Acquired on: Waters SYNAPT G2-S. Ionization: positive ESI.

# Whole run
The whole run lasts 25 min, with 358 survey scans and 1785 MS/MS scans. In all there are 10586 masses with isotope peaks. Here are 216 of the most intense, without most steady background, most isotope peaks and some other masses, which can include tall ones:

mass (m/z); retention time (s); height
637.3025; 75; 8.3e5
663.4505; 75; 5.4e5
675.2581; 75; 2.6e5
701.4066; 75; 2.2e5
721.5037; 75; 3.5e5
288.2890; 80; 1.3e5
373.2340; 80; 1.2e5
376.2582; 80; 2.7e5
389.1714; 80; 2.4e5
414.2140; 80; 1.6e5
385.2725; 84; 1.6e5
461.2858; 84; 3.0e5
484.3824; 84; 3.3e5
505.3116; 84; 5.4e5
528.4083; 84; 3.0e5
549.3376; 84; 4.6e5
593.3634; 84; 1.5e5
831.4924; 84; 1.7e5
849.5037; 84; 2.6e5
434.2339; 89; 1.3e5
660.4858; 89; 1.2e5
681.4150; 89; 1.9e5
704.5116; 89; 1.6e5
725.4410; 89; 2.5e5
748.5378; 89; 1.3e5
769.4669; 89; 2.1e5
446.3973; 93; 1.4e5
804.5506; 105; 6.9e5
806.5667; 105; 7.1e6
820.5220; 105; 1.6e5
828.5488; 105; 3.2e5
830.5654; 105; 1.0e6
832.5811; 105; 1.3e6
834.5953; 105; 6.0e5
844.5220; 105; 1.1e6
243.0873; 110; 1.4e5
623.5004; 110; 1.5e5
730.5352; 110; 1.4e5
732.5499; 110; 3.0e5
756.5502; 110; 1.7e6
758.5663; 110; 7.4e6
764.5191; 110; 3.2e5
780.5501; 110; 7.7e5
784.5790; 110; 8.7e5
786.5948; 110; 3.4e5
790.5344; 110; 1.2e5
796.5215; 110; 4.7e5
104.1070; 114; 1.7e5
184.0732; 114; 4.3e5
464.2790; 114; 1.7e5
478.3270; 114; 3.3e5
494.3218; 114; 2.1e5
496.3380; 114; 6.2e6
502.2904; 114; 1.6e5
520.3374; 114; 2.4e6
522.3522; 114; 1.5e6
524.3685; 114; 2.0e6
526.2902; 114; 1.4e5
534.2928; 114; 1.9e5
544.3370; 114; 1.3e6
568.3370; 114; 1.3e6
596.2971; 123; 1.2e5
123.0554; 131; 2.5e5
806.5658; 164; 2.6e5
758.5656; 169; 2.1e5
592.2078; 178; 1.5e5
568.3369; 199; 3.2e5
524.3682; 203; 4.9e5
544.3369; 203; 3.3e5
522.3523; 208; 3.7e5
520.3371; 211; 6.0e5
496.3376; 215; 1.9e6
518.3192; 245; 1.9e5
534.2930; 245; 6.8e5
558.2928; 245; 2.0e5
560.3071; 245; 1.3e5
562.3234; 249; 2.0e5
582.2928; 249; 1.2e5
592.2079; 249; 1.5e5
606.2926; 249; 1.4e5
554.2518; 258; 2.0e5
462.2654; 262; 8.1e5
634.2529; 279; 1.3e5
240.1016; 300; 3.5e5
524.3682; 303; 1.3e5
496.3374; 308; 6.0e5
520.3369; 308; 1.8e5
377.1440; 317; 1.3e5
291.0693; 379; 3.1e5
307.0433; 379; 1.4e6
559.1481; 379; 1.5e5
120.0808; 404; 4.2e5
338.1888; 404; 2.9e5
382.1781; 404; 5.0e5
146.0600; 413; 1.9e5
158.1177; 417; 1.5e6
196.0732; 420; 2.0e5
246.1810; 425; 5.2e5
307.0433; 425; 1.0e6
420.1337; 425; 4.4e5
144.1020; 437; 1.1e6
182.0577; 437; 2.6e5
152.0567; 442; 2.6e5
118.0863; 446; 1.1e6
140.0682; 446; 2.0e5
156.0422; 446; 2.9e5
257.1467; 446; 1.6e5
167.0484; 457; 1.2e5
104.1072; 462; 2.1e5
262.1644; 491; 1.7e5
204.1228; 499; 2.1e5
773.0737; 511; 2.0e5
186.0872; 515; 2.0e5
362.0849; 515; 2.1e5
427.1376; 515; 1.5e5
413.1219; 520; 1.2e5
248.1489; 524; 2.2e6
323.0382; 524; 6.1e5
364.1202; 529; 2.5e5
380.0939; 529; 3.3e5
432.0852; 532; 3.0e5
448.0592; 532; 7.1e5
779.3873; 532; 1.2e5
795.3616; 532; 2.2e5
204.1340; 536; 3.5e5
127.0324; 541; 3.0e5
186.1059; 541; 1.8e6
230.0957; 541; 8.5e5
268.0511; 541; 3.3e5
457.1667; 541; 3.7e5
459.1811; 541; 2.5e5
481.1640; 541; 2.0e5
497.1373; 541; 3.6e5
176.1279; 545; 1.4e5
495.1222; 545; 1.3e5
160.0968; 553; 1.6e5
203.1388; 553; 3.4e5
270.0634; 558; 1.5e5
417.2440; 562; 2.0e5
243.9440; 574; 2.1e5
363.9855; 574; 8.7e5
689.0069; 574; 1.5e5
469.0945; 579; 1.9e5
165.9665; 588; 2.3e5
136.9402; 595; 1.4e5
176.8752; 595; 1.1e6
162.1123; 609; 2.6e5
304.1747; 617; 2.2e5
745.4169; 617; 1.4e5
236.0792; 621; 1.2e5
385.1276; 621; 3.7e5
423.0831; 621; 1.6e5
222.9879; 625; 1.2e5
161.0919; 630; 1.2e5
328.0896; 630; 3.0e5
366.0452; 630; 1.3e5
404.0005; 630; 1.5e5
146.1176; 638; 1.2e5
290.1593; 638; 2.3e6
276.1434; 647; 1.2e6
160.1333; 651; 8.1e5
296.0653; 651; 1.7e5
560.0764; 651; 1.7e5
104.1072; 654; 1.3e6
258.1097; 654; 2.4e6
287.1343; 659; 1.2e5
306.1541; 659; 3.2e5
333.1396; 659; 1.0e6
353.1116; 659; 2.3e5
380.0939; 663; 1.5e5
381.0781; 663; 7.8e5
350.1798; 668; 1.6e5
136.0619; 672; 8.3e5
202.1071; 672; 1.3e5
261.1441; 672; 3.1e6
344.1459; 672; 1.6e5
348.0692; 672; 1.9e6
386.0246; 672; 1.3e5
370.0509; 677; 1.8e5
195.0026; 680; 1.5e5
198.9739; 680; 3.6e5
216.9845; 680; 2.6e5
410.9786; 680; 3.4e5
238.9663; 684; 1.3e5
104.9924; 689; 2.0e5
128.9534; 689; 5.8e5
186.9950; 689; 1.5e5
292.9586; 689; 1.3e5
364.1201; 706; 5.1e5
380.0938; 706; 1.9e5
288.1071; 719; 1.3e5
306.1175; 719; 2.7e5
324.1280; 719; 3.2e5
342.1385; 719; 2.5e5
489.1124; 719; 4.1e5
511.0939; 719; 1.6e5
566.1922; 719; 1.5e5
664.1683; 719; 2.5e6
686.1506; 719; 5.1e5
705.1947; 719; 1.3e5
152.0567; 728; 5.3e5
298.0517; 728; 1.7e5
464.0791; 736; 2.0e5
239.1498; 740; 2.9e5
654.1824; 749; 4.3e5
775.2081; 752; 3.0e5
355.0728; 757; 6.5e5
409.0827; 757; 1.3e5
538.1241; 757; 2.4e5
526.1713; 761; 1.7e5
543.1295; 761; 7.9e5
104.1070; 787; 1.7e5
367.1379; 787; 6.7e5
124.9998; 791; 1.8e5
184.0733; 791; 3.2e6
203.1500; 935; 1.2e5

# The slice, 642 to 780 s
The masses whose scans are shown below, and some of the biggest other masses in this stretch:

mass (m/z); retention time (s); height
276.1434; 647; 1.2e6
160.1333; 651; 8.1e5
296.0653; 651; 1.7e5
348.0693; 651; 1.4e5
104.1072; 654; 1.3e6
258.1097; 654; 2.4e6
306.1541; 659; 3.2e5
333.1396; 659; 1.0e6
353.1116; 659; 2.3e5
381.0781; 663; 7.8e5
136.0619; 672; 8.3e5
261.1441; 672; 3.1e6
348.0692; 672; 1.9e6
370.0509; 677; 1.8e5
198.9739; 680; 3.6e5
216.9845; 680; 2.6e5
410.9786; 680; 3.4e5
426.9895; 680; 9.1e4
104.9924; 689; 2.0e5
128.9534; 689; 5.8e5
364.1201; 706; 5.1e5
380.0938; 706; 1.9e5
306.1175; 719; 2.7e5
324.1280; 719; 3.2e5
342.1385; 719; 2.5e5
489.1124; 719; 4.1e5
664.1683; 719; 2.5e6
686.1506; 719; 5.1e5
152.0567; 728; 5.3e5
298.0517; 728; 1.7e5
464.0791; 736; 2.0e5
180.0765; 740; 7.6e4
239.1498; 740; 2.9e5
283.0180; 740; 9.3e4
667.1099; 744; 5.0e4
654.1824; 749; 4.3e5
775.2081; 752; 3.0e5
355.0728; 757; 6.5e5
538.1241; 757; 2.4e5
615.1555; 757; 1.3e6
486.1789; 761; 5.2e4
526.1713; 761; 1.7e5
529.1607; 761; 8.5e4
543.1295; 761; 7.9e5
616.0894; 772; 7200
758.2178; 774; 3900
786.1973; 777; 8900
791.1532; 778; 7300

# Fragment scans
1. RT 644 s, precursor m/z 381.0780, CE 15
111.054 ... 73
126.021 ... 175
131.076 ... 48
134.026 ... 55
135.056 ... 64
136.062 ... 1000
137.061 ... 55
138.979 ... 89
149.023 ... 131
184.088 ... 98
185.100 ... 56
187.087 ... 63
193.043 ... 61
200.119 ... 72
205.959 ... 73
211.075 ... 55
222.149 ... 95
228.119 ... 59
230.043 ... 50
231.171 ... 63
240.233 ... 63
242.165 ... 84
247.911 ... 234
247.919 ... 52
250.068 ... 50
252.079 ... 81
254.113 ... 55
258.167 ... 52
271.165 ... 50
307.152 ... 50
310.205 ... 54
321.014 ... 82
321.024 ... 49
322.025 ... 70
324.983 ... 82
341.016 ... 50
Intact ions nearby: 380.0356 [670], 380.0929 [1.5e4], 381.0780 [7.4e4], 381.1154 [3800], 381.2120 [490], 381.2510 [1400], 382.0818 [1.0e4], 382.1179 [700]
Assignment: Not annotated.

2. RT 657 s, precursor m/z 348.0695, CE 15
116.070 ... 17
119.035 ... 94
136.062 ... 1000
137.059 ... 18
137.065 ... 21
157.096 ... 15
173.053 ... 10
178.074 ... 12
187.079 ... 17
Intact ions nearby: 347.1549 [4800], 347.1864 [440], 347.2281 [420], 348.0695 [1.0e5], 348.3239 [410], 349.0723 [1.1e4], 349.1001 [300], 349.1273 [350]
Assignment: [M+H]+ of C10H14N5O7P; probably adenosine 5'-monophosphate, Nc1ncnc2c1ncn2C1OC(COP(=O)(O)O)C(O)C1O or a near isomer.
Peak assignments:
  119.035: C5H3N4+
  136.062: C5H6N5+
Chance of each structure for C10H14N5O7P [M+H]+:
  adenosine 5'-monophosphate, Nc1ncnc2c1ncn2C1OC(COP(=O)(O)O)C(O)C1O 30%
  3'-AMP, Nc1ncnc2c1ncn2C1OC(CO)C(OP(=O)(O)O)C1O 5%
  2'-Adenylic acid, Nc1ncnc2c1ncn2C1OC(CO)C(O)C1OP(=O)(O)O 4%
  something else 61%

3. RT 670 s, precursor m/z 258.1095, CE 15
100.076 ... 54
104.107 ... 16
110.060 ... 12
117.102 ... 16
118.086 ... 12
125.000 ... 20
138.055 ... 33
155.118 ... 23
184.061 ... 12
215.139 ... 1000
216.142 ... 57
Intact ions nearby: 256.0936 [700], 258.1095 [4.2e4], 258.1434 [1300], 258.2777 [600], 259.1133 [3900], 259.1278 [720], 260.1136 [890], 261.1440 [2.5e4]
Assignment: Composition C8H21NO6P+; not identified further. Much of the strong signal is not assigned to this ion.

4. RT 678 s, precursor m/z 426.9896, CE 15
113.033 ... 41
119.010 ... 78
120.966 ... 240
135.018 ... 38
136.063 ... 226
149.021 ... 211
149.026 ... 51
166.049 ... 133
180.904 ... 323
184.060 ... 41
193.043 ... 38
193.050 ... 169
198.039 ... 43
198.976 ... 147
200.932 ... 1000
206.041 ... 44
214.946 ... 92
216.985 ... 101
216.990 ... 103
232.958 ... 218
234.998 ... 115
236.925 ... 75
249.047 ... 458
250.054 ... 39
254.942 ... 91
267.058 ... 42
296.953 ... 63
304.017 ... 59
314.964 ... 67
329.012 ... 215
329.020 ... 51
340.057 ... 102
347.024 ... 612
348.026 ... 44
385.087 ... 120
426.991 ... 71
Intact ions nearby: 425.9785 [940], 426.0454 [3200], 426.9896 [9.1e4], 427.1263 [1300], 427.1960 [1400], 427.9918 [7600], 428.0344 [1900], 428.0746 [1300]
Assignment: Formula C9H14N2O12P2, ion [M+Na]+. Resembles Uridine 5'-diphosphate (c1(=O)nc(O)ccn1C1OC(COP(=O)(O)OP(=O)(O)O)C(O)C1O) but not peak for peak; possibly an isomer. Class: Nucleosides, nucleotides, and analogues > Pyrimidine nucleotides.
Peak assignments:
  119.010: C5H4NaO2+
  135.018: C2H9NaO3P+
  166.049: C8H8NO3+
  184.060: C8H10NO4+
  234.998: C5H9NaO7P+
  347.024: C9H13N2NaO9P+ loss of HPO3
  426.991: C9H14N2NaO12P2+ precursor

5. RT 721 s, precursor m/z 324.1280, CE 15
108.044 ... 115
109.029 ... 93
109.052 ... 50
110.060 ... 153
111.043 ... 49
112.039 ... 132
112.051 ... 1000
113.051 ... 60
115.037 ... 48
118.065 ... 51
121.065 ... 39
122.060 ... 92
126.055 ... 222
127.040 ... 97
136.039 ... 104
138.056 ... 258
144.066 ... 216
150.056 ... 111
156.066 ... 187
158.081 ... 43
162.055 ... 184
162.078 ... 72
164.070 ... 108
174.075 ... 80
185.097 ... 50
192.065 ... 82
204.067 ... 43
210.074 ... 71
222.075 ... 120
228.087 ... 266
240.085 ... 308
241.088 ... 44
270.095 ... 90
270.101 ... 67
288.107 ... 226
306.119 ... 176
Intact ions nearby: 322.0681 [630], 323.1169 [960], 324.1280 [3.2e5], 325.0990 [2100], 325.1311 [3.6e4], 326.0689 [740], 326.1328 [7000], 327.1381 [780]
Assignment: Composition C12H22NO9+; not identified further.
Peak assignments:
  108.044: C6H6NO+
  109.029: C6H5O2+
  110.060: C6H8NO+
  112.039: C5H6NO2+
  118.065: C8H8N+
  122.060: C7H8NO+
  126.055: C6H8NO2+
  127.040: C6H7O3+
  136.039: C7H6NO2+
  144.066: C6H10NO3+
  150.056: C8H8NO2+
  156.066: C7H10NO3+
  158.081: C7H12NO3+
  162.055: C9H8NO2+
  164.070: C9H10NO2+
  192.065: C10H10NO3+
  222.075: C11H12NO4+
  228.087: C10H14NO5+
  288.107: C12H18NO7+ loss of 2 H2O
  306.119: C12H20NO8+ loss of H2O

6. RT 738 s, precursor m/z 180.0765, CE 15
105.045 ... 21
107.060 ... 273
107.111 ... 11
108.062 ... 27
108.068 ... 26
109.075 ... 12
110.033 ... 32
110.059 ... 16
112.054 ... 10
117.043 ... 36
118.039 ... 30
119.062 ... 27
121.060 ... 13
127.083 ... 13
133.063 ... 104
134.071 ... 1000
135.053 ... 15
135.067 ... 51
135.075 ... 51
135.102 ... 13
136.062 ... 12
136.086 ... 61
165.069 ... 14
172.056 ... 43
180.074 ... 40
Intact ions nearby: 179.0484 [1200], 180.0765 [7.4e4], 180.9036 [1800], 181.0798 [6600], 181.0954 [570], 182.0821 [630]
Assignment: Likely formula C8H9N3O2 ([M+H]+, ion C8H10N3O2+).
Peak assignments:
  107.060: C6H7N2+ loss of C2H3NO2
  133.063: C7H7N3+•
  134.071: C7H8N3+ loss of CH2O2
  136.086: C7H10N3+ loss of CO2
Chance of each structure for C8H9N3O2 [M+H]+:
  5,6,7,8-tetrahydropyrido[3,4-b]pyrazine-7-carboxylic acid, O=C(O)C1Cc2nccnc2CN1 51%
  something else 49%

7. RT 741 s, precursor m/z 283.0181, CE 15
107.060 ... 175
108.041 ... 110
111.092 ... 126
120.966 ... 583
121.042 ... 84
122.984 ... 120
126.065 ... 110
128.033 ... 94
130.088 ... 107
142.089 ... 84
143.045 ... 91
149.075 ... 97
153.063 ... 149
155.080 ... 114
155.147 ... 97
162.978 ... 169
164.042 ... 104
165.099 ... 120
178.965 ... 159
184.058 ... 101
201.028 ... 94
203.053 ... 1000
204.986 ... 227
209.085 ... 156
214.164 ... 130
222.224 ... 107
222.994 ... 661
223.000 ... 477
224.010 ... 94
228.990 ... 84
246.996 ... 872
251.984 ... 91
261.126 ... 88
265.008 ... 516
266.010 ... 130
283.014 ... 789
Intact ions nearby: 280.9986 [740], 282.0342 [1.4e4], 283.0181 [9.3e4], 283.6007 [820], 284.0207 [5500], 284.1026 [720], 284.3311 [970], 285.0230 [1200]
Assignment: Composition C6H13NaO9P+; not identified further.

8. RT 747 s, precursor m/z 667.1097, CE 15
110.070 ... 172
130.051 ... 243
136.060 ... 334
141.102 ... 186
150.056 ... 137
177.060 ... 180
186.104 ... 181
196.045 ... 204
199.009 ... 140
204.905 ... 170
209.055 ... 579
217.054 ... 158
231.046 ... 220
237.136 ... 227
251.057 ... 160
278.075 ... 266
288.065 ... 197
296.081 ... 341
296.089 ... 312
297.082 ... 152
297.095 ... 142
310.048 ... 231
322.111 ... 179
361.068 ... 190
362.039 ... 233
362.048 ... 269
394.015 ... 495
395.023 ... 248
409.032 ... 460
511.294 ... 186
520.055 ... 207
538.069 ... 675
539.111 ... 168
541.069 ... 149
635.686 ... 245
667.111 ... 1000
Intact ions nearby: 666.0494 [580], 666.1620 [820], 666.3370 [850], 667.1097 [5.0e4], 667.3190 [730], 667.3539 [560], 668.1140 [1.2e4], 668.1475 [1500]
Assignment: Losses from the precursor: C5H7NO3 to 538.069. Low-mass fragments fit 141.102 C7H13N2O+.

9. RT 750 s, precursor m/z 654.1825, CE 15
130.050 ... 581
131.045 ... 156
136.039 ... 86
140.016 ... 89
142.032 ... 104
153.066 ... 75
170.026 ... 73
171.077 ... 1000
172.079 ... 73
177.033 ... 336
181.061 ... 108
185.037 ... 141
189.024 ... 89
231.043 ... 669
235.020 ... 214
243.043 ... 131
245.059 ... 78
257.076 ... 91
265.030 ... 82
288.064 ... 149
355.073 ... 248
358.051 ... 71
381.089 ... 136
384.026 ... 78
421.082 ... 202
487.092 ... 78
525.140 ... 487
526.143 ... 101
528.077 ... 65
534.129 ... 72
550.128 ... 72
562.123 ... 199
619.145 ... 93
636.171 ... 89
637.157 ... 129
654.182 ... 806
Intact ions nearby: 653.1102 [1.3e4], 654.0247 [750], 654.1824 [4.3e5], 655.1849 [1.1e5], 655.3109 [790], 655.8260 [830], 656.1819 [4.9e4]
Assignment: Best ion formula, uncertain: C22H36N7O12S2+.
Peak assignments:
  130.050: C5H8NO3+
  131.045: C4H7N2O3+
  136.039: C7H6NO2+
  140.016: C6H6NOS+
  142.032: C6H8NOS+
  153.066: C7H9N2O2+
  170.026: C7H8NO2S+
  171.077: C7H11N2O3+
  181.061: C8H9N2O3+
  185.037: C7H9N2O2S+
  257.076: C10H13N2O6+
  384.026: C8H18NO12S2+
  525.140: C20H25N6O9S+
  534.129: C14H28N7O11S2+
  550.128: C19H28N5O10S2+
  562.123: C15H28N7O12S2+ loss of C7H8
  637.157: C22H33N6O12S2+ loss of NH3
  654.182: C22H36N7O12S2+ precursor

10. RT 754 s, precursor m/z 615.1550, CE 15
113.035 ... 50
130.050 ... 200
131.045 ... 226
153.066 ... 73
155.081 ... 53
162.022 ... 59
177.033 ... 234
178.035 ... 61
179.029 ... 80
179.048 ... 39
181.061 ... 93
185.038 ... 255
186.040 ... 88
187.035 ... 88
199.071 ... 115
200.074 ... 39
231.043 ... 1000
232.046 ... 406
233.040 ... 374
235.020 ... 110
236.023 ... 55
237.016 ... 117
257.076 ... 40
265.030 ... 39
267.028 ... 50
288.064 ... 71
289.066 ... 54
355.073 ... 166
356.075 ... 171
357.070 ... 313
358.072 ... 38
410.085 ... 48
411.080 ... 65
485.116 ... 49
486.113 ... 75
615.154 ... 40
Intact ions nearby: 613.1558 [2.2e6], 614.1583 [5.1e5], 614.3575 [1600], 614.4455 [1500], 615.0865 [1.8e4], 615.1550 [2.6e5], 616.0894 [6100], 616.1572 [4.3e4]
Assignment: Low-mass fragments fit 153.066 C7H9N2O2+, 130.050 C5H8NO3+.

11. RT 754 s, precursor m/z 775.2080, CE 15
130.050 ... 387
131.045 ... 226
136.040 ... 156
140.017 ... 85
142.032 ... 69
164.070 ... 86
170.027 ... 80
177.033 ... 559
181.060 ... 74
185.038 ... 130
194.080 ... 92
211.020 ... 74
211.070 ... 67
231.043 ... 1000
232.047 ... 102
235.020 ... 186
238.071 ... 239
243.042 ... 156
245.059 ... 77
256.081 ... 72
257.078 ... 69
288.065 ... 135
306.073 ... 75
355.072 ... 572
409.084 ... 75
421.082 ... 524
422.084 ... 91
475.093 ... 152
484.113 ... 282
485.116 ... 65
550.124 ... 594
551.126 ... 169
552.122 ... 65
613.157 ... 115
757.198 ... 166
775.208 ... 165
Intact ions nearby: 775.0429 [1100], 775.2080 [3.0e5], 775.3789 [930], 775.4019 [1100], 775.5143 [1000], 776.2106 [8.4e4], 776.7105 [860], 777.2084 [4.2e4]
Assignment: Best ion formula, uncertain: C26H43N6O17S2+.
Peak assignments:
  130.050: C5H8NO3+
  131.045: C4H7N2O3+
  136.040: C7H6NO2+
  140.017: C6H6NOS+
  142.032: C6H8NOS+
  164.070: C9H10NO2+
  170.027: C7H8NO2S+
  181.060: C8H9N2O3+
  211.070: C9H11N2O4+
  231.043: C8H11N2O4S+
  238.071: C11H12NO5+
  256.081: C11H14NO6+
  306.073: C14H16N3OS2+
  775.208: C26H43N6O17S2+ precursor
Chance of each structure for C26H42N6O17S2 [M+H]+:
  NC(CCC(=O)NC(CSSCC(NC(=O)CCC(NCC(=O)C(O)C(O)C(O)CO)C(=O)O)C(=O)NCC(=O)O)C(=O)NCC(=O)O)C(=O)O (in silico) 17%
  something else 83%

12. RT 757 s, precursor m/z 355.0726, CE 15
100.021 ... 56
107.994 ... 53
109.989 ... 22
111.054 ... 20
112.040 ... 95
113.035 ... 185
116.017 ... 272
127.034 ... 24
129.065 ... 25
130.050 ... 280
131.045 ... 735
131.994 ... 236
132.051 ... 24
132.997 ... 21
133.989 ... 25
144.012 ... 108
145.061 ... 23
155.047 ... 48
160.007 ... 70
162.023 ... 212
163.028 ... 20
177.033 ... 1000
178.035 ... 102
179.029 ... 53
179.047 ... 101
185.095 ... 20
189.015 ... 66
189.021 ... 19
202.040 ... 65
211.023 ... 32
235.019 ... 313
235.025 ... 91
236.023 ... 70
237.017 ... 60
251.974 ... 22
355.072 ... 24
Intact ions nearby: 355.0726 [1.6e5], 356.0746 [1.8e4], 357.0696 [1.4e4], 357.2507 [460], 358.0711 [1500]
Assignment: Tentatively Cys-Gly disulfide, NC(CSSCC(N)C(=O)NCC(=O)O)C(=O)NCC(=O)O or a related isomer (C10H18N4O6S2, [M+H]+).
Peak assignments:
  100.021: C4H6NS+
  112.040: C5H6NO2+
  113.035: C4H5N2O2+
  116.017: C4H6NOS+
  130.050: C5H8NO3+
  131.045: C4H7N2O3+
  131.994: C4H6NS2+
  144.012: C5H6NO2S+
  160.007: C5H6NO3S+
  162.023: C5H8NO3S+
  177.033: C5H9N2O3S+
  179.029: C4H7N2O6+
  237.017: C6H9N2O6S+
  355.072: C10H19N4O6S2+ precursor
Chance of each structure for C10H18N4O6S2 [M+H]+:
  Cys-Gly disulfide, NC(CSSCC(N)C(=O)NCC(=O)O)C(=O)NCC(=O)O 40%
  something else 60%

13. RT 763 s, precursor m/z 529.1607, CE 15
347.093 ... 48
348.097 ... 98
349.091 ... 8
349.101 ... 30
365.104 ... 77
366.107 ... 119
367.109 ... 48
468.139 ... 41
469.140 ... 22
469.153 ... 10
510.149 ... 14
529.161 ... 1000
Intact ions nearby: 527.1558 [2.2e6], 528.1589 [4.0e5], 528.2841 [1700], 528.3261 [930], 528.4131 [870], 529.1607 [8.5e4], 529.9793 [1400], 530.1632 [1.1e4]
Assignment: Best ion formula, uncertain: C18H32NaO16+. The selected precursor is its M+2 isotope peak.

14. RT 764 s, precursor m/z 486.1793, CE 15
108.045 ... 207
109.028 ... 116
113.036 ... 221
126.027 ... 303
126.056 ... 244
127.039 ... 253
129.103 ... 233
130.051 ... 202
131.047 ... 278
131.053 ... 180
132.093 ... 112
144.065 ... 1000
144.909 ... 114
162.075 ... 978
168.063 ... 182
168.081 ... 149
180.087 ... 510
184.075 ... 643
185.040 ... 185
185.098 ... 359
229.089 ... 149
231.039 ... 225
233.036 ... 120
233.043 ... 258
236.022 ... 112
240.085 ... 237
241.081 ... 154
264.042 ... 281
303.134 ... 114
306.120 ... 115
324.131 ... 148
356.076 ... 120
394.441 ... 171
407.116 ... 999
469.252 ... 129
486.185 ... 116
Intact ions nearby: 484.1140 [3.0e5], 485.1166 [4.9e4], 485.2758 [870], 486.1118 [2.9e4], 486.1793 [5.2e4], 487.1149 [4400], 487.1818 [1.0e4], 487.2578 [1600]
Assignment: Losses from the precursor: C12H20O10 to 162.075. Low-mass fragments fit 144.065 C6H10NO3+, 129.103 C6H13N2O+, 108.045 C6H6NO+.

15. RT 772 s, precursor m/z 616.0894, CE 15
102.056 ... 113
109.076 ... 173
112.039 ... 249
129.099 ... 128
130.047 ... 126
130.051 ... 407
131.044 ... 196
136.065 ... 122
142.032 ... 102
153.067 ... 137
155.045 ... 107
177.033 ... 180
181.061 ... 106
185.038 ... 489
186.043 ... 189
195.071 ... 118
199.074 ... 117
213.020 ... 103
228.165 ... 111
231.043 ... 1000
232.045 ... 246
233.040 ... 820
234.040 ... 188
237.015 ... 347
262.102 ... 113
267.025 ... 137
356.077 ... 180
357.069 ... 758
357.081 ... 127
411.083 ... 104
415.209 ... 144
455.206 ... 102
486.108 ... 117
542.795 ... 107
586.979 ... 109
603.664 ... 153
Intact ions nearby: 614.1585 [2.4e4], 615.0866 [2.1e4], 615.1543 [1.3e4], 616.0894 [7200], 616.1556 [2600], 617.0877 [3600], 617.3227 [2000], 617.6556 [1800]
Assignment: Low-mass fragments fit 155.045 C6H7N2O3+, 112.039 C5H6NO2+, 109.076 C6H9N2+. The spectrum may be mixed.

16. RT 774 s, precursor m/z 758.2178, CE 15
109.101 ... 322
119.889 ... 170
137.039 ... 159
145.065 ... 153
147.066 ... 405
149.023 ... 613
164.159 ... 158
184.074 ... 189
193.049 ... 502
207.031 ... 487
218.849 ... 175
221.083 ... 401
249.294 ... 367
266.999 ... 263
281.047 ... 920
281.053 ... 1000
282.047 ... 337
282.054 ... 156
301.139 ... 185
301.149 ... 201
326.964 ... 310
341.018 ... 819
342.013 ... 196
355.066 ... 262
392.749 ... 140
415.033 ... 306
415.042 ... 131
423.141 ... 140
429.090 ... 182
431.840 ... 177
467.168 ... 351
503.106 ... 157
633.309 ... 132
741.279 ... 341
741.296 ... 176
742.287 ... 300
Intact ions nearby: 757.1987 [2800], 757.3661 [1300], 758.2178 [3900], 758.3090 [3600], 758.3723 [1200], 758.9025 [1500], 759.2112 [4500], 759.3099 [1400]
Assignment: Likely siloxane background ion. This scan alone may not settle the call. The spectrum may be mixed.

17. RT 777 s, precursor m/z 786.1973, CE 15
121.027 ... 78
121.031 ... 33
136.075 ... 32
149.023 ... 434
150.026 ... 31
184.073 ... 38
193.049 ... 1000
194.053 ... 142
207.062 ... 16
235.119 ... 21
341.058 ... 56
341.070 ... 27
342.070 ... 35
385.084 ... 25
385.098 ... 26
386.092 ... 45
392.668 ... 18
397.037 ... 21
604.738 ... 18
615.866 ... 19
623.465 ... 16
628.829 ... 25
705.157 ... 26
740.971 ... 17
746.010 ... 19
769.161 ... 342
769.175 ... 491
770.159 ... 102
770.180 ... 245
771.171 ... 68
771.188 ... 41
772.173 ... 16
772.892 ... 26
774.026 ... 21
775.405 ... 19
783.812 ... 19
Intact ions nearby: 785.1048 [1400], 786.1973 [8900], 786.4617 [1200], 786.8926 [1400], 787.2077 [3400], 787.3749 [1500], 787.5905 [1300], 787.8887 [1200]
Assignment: Likely formula C40H32O16 ([M+NH4]+, ion C40H36NO16+). The spectrum may be mixed.
Peak assignments:
  149.023: C8H5O3+
  193.049: C10H9O4+
  386.092: C12H20NO13+
  769.175: C40H33O16+ loss of NH3
Chance of each structure for C40H32O16 [M+NH4]+:
  O=C1OCCOC(=O)c2ccc(cc2)C(=O)OCCOC(=O)c2ccc(cc2)C(=O)OCCOC(=O)c2ccc(cc2)C(=O)OCCOC(=O)c2ccc1cc2 52%
  something else 48%

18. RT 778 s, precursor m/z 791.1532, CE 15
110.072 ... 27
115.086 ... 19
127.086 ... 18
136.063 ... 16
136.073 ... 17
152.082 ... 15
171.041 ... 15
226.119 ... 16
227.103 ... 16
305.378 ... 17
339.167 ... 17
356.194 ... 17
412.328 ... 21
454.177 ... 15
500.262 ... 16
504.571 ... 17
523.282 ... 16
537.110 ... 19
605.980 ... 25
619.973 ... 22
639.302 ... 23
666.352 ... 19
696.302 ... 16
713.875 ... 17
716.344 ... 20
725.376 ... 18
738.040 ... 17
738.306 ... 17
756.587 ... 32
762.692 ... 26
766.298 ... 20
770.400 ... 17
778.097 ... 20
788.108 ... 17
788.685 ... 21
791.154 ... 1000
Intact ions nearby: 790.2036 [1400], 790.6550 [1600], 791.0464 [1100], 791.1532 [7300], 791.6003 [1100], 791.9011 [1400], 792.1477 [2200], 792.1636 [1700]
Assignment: Best ion formula, uncertain: C40H32NaO16+. Another ion of the same compound would help confirm this. The spectrum may be mixed.

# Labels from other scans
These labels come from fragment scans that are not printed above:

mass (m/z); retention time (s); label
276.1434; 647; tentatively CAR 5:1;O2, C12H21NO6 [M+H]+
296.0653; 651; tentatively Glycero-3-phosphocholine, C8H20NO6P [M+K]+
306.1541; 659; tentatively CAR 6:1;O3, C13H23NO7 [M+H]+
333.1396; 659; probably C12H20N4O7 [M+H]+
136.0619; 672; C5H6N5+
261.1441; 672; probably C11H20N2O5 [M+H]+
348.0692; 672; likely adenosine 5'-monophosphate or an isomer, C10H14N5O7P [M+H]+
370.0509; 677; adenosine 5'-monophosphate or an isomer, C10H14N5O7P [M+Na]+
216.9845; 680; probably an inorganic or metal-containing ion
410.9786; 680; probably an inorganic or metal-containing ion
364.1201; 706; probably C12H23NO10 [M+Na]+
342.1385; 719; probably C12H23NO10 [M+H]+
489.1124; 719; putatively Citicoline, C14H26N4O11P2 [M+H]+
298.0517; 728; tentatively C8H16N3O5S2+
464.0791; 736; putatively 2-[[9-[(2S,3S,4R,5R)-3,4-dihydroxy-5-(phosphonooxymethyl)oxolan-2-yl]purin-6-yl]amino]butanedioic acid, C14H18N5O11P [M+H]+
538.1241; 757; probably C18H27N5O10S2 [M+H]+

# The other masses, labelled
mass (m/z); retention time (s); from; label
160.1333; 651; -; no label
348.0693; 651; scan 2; likely adenosine 5'-monophosphate or an isomer, C10H14N5O7P [M+H]+
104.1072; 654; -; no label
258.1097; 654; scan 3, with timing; probably [M+H]+ of the molecule that gives 296.0653 (tentatively Glycero-3-phosphocholine)
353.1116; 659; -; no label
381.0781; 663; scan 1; no label
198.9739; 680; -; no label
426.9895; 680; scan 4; tentatively Uridine 5'-diphosphate or an isomer, C9H14N2O12P2 [M+Na]+
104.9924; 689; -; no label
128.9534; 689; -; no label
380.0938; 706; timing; probably [M+K]+ of the molecule that gives 364.1201 (C12H23NO10)
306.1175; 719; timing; probably [M+H-2H2O]+ of the molecule that gives 342.1385 (C12H23NO10)
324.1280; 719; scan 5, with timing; probably [M+H-H2O]+ of the molecule that gives 342.1385 (C12H23NO10)
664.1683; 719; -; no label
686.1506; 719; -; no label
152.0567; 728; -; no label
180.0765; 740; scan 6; probably C8H9N3O2 [M+H]+
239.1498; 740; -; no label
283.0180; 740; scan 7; probably C6H13NaO9P+
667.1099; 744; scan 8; no label
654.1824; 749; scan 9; tentatively C22H36N7O12S2+
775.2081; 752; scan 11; tentatively C26H43N6O17S2+
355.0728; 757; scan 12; tentatively Cys-Gly disulfide or an isomer, C10H18N4O6S2 [M+H]+
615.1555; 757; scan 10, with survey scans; probably an isotope peak of 613.1565
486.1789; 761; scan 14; no label
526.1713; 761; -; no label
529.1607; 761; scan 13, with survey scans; probably an isotope peak of 527.1558
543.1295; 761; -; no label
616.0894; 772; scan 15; no label
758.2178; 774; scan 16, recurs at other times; probably a siloxane background ion (perhaps background, or a peak's tail)
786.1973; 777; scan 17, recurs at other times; probably C40H32O16 [M+NH4]+ (the spectrum may be mixed) (perhaps background, or a peak's tail)
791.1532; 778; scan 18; tentatively C40H32NaO16+ (the spectrum may be mixed)

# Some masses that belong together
- At 651 s, 2 masses probably come from one molecule, tentatively Glycero-3-phosphocholine (C8H20NO6P): 296.0653 [M+K]+ and 258.1097 [M+H]+.
- At 706 s, 2 masses probably come from one molecule, C12H23NO10: 364.1201 [M+Na]+ and 380.0938 [M+K]+.
- At 719 s, 3 masses probably come from one molecule, C12H23NO10: 342.1385 [M+H]+, 324.1280 [M+H-H2O]+ and 306.1175 [M+H-2H2O]+.